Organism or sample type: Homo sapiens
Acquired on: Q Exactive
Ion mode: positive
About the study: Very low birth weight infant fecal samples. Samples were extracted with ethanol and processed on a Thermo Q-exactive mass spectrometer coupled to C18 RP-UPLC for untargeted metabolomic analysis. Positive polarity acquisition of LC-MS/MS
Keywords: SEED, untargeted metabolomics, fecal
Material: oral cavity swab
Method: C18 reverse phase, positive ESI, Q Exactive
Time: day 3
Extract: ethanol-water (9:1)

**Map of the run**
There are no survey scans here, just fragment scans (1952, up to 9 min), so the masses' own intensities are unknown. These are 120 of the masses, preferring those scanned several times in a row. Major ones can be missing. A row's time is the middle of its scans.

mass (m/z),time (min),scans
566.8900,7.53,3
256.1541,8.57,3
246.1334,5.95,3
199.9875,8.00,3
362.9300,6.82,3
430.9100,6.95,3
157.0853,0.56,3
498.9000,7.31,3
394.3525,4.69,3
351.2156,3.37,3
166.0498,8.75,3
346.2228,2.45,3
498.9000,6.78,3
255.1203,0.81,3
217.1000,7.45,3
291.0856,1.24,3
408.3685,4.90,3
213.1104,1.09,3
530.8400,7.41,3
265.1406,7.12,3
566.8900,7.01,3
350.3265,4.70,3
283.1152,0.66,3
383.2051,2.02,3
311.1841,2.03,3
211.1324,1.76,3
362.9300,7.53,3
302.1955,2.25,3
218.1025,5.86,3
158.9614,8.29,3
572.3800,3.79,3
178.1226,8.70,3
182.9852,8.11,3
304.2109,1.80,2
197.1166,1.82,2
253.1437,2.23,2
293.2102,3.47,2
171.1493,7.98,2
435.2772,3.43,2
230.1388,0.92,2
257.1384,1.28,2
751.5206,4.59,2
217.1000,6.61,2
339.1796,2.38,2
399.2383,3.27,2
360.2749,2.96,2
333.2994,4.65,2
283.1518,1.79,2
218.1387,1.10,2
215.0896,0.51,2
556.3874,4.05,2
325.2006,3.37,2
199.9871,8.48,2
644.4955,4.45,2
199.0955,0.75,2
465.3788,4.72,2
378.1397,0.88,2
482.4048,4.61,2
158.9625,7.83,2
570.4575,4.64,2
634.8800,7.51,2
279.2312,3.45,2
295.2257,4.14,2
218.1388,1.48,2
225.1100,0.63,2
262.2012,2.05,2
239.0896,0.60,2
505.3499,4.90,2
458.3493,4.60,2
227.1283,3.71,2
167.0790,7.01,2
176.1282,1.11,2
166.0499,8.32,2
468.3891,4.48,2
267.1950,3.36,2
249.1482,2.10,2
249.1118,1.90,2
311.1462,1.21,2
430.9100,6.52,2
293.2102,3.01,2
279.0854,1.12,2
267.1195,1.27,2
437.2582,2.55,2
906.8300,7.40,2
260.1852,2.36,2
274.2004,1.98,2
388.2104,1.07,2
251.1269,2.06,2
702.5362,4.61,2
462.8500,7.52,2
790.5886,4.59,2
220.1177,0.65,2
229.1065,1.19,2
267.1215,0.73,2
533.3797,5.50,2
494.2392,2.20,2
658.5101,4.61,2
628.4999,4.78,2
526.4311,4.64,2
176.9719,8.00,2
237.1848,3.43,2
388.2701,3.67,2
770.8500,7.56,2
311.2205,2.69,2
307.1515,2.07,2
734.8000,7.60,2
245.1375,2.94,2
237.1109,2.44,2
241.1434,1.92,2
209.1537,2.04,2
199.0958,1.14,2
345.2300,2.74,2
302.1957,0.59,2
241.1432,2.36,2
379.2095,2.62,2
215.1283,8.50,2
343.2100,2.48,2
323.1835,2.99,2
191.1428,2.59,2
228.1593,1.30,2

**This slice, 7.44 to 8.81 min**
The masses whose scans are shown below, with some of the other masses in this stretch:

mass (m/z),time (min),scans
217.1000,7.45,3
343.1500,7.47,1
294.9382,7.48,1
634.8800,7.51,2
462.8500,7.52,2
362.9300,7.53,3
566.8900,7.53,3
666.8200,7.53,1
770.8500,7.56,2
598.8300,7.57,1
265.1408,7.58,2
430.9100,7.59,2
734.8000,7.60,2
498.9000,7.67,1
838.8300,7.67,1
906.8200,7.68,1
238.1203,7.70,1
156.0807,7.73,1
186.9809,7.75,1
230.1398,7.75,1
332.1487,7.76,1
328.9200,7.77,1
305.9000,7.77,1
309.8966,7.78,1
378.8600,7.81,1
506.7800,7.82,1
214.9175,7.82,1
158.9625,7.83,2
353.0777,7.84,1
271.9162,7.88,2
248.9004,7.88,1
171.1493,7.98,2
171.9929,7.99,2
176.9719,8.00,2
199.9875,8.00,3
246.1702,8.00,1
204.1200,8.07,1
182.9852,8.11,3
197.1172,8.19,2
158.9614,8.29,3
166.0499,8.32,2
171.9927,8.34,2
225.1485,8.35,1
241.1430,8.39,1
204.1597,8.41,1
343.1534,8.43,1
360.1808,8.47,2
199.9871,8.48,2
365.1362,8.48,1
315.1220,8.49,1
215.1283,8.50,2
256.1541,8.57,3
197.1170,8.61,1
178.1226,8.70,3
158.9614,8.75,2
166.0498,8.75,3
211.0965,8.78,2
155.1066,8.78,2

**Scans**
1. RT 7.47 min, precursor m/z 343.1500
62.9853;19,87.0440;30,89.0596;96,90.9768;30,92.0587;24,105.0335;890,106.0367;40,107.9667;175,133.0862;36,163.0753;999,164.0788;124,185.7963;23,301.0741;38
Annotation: By mass alone: 89.0596 C4H9O2+. Tentative formulas, best first: C15H23N2O7+, score 0.16.

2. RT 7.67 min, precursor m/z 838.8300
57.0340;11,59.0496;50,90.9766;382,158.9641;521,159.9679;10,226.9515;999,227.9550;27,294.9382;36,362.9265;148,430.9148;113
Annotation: Likely salt cluster ion: C12O12F18Na7+. A better scan would help confirm this.

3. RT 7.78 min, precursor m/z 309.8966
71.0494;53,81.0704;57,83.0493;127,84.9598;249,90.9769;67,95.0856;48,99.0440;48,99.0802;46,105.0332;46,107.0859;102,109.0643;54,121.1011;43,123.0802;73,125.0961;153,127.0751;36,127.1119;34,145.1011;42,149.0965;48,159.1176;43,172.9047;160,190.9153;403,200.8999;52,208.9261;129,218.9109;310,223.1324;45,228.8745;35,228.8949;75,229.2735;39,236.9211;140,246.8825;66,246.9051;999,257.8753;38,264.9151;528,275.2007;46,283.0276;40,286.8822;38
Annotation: Reads as inorganic or metal-containing ion.

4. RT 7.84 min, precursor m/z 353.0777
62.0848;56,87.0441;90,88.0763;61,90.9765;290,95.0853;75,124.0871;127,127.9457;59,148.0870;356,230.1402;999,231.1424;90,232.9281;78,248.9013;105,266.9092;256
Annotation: The ion is C18H18KO5+. Another ion of the same compound would help confirm this. Much of the strong signal is not assigned to this ion.

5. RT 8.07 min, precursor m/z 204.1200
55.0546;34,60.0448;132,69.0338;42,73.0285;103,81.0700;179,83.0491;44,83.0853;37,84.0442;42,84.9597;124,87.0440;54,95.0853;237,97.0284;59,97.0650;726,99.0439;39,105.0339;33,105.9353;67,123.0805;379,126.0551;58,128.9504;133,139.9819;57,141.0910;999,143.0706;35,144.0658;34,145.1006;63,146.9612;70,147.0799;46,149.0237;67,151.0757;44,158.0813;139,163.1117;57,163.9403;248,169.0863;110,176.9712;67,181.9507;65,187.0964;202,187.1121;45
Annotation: Not annotated.

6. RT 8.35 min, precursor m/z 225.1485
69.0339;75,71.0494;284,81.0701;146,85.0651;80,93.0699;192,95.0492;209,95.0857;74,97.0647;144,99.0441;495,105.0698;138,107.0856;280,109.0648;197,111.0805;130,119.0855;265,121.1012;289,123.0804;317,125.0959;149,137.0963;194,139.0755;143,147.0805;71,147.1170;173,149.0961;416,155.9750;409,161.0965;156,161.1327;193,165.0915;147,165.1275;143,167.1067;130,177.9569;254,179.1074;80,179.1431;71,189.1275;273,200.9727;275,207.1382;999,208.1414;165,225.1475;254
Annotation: Mass differences fit H2O to 207.1382, 2 H2O to 189.1275, C2H4O2 to 165.1275, CH2O2 + H2O to 161.1327. Assigned ions: 207.1382 C13H19O2+, 107.0856 C8H11+, 99.0441 C5H7O2+, 71.0494 C4H7O+. C13H21O3+; most likely C13H20O3 as [M+H]+. No structure assigned.

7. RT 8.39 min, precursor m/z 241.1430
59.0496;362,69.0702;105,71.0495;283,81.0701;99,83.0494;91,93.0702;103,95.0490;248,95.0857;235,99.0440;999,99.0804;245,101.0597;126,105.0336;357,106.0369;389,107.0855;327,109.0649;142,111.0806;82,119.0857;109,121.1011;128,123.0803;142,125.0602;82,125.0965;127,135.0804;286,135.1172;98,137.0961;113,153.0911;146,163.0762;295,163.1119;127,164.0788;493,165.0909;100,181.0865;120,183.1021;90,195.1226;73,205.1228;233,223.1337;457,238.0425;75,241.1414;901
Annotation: Mass differences fit H2O to 223.1337, 2 H2O to 205.1228, C6H10O4 to 95.0857. The ion is C13H21O4+. A better scan would help confirm this.
Ranked candidates for C13H20O4 [M+H]+:
  tridecane-2,5,8,11-tetrone, CCC(=O)CCC(=O)CCC(=O)CCC(C)=O (9%)
  tridecane-2,5,8,12-tetrone, CC(=O)CCCC(=O)CCC(=O)CCC(C)=O (5%)
  tridecane-2,5,9,12-tetrone, CC(=O)CCC(=O)CCCC(=O)CCC(C)=O (5%)
  none of these (81%)

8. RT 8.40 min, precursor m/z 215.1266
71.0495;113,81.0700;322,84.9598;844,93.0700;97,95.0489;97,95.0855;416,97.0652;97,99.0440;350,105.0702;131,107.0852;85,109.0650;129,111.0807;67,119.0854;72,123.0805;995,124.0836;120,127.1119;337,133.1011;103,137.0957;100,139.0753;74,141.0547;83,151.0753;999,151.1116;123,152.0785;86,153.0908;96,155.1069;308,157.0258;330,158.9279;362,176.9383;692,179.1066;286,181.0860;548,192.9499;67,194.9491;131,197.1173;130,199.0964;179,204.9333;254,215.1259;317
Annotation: Mass differences fit H2O to 197.1173, 2 H2O to 179.1066, C2H4O2 to 155.1069, CH2O2 + H2O to 151.1116. Best ion formula, uncertain: C11H19O4+. Another ion of the same compound would help confirm this.

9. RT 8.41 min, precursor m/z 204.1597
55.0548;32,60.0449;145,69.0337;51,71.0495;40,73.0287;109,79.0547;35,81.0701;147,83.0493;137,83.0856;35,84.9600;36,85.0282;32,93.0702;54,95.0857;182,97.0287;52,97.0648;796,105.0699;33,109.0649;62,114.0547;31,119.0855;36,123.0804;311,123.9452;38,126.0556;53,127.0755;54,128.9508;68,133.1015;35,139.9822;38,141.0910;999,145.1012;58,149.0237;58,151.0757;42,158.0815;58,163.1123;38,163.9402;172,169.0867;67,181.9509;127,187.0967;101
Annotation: Fragments: 141.0910 C8H13O2+, 97.0648 C6H9O+, 95.0857 C7H11+. C10H22NO3+; most likely C10H18O3 as [M+NH4]+. No structure assigned.

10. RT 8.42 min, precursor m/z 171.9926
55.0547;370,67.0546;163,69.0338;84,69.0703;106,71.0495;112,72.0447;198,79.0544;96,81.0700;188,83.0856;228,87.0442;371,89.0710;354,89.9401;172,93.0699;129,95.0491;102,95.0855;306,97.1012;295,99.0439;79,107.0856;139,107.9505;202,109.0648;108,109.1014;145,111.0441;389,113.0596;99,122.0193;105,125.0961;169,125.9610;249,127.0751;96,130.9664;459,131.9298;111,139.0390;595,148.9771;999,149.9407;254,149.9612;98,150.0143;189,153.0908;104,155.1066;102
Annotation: Likely iron adduct ion: FeC4H8N2O2+. A better scan would help confirm this.

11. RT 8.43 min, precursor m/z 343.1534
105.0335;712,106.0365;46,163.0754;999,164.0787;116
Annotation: [M+H]+ of C20H22O5; best candidate, uncertain: Di(propylene glycol) dibenzoate, CC(COCC(C)OC(=O)c1ccccc1)OC(=O)c1ccccc1. Likely class: Benzene and substituted derivatives.
Ranked candidates for C20H22O5 [M+H]+:
  Di(propylene glycol) dibenzoate, CC(COCC(C)OC(=O)c1ccccc1)OC(=O)c1ccccc1 (61%)
  2-(2-benzoyloxypropoxy)propyl benzoate, CC(COC(=O)c1ccccc1)OCC(C)OC(=O)c1ccccc1 (11%)
  3-(3-benzoyloxypropoxy)propyl benzoate, O=C(OCCCOCCCOC(=O)c1ccccc1)c1ccccc1 (10%)
  2-(1-benzoyloxypropan-2-yloxy)propyl benzoate, CC(COC(=O)c1ccccc1)OC(C)COC(=O)c1ccccc1 (9%)
  none of these (9%)

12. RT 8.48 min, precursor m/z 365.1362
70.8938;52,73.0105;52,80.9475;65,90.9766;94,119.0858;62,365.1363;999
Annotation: Best ion formula, uncertain: C20H22NaO5+. A better scan would help confirm this.

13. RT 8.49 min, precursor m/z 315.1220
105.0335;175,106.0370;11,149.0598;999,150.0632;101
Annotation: Likely Diethylene glycol dibenzoate, O=C(OCCOCCOC(=O)c1ccccc1)c1ccccc1 (C18H18O5, [M+H]+).
Ranked candidates for C18H18O5 [M+H]+:
  Diethylene glycol dibenzoate, O=C(OCCOCCOC(=O)c1ccccc1)c1ccccc1 (84%)
  none of these (16%)

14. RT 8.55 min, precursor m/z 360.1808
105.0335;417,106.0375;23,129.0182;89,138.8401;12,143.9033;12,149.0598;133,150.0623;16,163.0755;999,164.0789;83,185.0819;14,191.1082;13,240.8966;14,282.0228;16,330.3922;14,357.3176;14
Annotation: Fragment formulas: 163.0755 C10H11O2+, 149.0598 C9H9O2+, 105.0335 C7H5O+. [M+NH4]+ of C20H22O5; best candidate, uncertain: Di(propylene glycol) dibenzoate, CC(COCC(C)OC(=O)c1ccccc1)OC(=O)c1ccccc1. Likely class: Benzene and substituted derivatives.
Ranked candidates for C20H22O5 [M+NH4]+:
  Di(propylene glycol) dibenzoate, CC(COCC(C)OC(=O)c1ccccc1)OC(=O)c1ccccc1 (62%)
  2-(2-benzoyloxypropoxy)propyl benzoate, CC(COC(=O)c1ccccc1)OCC(C)OC(=O)c1ccccc1 (14%)
  2-(1-benzoyloxypropan-2-yloxy)propyl benzoate, CC(COC(=O)c1ccccc1)OC(C)COC(=O)c1ccccc1 (6%)
  3-(3-benzoyloxypropoxy)propyl benzoate, O=C(OCCCOCCCOC(=O)c1ccccc1)c1ccccc1 (4%)
  none of these (14%)

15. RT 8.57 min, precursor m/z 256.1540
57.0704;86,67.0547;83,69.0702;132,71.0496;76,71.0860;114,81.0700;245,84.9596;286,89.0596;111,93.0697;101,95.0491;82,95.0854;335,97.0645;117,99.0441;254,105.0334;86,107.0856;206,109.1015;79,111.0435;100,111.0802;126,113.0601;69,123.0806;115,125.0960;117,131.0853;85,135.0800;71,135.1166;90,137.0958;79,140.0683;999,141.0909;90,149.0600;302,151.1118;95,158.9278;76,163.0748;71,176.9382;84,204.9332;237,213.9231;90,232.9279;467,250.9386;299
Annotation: The ion is C13H22NO4+. Another ion of the same compound would help confirm this. Much of the strong signal is not assigned to this ion.

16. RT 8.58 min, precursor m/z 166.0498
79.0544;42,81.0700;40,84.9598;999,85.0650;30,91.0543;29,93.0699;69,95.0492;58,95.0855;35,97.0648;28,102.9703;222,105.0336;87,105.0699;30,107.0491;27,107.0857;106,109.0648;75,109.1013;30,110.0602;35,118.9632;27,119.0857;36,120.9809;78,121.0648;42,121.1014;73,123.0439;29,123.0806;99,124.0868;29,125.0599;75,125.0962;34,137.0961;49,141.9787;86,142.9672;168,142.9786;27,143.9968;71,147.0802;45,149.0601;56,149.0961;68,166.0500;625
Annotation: Best ion formula, uncertain: C8H8NO3+. This spectrum alone may not be enough to confirm it. Much of the strong signal is not assigned to this ion.

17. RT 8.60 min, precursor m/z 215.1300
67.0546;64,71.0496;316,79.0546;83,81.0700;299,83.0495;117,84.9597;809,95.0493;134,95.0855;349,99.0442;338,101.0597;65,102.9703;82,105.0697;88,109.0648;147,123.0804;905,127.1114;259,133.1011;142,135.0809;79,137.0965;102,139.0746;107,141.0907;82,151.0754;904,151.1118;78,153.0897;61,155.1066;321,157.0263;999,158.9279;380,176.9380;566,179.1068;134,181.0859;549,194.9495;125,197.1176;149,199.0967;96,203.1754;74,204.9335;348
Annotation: By mass alone: 95.0855 C7H11+, 81.0700 C6H9+, 79.0546 C6H7+, 67.0546 C5H7+.

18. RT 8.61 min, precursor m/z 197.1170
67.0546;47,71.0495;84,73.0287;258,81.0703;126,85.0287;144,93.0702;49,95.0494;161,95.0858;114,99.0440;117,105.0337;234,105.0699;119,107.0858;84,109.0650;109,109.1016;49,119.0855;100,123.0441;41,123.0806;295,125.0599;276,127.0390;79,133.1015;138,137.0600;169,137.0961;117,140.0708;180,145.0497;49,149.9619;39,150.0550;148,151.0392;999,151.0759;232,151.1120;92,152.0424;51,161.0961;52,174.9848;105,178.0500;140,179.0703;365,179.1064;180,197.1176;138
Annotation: Mass differences fit H2O to 179.1064, C2H6O to 151.0759, C2H4O2 to 137.0961. The ion is C11H17O3+.
Ranked candidates for C11H16O3 [M+H]+:
  Loliolide, CC1(C)CC(O)CC2(C)OC(=O)C=C12 (14%)
  none of these (86%)

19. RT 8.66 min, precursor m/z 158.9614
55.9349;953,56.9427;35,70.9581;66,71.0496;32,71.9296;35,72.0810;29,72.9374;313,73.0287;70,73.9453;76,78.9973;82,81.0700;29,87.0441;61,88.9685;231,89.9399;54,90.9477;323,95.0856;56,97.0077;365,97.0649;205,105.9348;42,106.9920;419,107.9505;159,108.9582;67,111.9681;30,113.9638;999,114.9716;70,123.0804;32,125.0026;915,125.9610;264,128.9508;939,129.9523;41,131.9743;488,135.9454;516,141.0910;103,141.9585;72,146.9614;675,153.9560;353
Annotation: Reads as salt cluster ion.

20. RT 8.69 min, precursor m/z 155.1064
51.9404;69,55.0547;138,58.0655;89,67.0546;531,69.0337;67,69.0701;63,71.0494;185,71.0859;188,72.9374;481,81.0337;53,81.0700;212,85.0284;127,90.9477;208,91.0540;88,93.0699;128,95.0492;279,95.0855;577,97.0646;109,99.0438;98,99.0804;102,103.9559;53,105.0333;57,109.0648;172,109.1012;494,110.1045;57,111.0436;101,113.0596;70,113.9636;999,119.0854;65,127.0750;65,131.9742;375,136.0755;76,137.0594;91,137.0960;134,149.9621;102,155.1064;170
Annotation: Mass differences fit H2O to 137.0960, CH2O2 to 109.1012, C2H6O to 109.0648, C2H4O2 to 95.0855. Assigned ions: 109.1012 C8H13+, 95.0855 C7H11+, 67.0546 C5H7+. The ion is C9H15O2+.
Ranked candidates:
  5-pentyl-3H-furan-2-one, CCCCCC1=CCC(=O)O1 as [M+H]+ (5%)
  4-oxononanoic acid, CCCCCC(=O)CCC(=O)O as [M+H-H2O]+ (5%)
  none of these (90%)

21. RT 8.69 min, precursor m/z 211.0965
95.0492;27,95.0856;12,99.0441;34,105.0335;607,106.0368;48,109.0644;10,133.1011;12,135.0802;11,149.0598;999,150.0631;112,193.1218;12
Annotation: [M+H]+ of C11H14O4; a weak lead is 2-(2-Hydroxyethoxy)ethyl benzoate, O=C(OCCOCCO)c1ccccc1 or something close to it. Likely class: Benzene and substituted derivatives.
Ranked candidates for C11H14O4 [M+H]+:
  2-(2-Hydroxyethoxy)ethyl benzoate, O=C(OCCOCCO)c1ccccc1 (45%)
  none of these (55%)

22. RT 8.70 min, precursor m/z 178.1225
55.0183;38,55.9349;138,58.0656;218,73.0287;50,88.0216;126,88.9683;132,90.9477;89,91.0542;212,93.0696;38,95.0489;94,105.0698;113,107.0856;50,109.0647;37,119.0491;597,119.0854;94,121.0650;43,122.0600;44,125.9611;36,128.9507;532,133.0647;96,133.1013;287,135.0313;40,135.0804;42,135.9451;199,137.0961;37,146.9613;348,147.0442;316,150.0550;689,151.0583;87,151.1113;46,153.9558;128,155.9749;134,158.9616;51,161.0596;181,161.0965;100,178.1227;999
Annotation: Mass differences fit NH3 to 161.0965, C2H7N to 133.0647, C3H9N to 119.0491. C11H16NO+; most likely C11H15NO as [M+H]+. No structure assigned. Much of the strong signal is not assigned to this ion.

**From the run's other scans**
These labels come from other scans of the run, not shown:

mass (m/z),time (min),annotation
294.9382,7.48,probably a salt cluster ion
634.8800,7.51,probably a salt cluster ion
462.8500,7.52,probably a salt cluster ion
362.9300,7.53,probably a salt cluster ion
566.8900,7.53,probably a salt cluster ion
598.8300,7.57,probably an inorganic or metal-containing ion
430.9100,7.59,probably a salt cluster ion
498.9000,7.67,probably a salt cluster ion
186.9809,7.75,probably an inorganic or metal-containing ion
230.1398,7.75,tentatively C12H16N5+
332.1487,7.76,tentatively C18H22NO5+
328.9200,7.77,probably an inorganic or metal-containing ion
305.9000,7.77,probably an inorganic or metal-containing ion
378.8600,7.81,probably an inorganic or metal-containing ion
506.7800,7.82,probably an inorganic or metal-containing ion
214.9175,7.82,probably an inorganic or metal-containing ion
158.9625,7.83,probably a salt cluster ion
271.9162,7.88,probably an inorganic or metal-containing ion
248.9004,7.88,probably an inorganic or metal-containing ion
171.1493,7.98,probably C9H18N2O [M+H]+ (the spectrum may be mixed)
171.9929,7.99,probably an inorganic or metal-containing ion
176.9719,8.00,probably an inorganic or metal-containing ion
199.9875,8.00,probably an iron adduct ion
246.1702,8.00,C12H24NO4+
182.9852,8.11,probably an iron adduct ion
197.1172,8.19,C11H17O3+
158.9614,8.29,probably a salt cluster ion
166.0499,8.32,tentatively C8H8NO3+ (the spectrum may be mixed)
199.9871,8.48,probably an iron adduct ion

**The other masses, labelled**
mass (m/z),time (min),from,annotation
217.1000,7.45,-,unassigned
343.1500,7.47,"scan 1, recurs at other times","unassigned (perhaps background, or a peak's tail)"
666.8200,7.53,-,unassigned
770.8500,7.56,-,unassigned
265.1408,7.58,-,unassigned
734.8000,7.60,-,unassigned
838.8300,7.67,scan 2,probably a salt cluster ion
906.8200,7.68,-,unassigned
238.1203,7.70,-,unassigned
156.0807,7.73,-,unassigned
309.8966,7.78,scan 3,probably an inorganic or metal-containing ion
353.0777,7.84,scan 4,probably C18H18KO5+ (the spectrum may be mixed)
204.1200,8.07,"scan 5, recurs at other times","unassigned (perhaps background, or a peak's tail)"
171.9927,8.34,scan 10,probably an iron adduct ion
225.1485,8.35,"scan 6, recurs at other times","probably C13H20O3 [M+H]+ (perhaps background, or a peak's tail)"
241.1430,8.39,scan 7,probably C13H21O4+
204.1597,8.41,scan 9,probably C10H18O3 [M+NH4]+
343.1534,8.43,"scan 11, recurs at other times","tentatively Di(propylene glycol) dibenzoate, C20H22O5 [M+H]+, usually a lab contaminant (perhaps background, or a peak's tail)"
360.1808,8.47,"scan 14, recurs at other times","tentatively Di(propylene glycol) dibenzoate, C20H22O5 [M+NH4]+, usually a lab contaminant (perhaps background, or a peak's tail)"
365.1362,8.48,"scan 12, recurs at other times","tentatively C20H22NaO5+ (perhaps background, or a peak's tail)"
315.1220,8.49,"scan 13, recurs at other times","likely Diethylene glycol dibenzoate, C18H18O5 [M+H]+, usually a lab contaminant (perhaps background, or a peak's tail)"
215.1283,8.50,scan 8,tentatively C11H19O4+
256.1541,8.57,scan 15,probably C13H22NO4+ (the spectrum may be mixed)
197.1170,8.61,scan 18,C11H17O3+
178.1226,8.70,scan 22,probably C11H15NO [M+H]+ (the spectrum may be mixed)
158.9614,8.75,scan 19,probably a salt cluster ion
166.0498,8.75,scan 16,tentatively C8H8NO3+ (the spectrum may be mixed)
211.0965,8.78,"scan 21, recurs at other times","tentatively 2-(2-Hydroxyethoxy)ethyl benzoate or an isomer, C11H14O4 [M+H]+, usually a lab contaminant (perhaps background, or a peak's tail)"
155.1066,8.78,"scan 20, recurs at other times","C9H15O2+ (perhaps background, or a peak's tail)"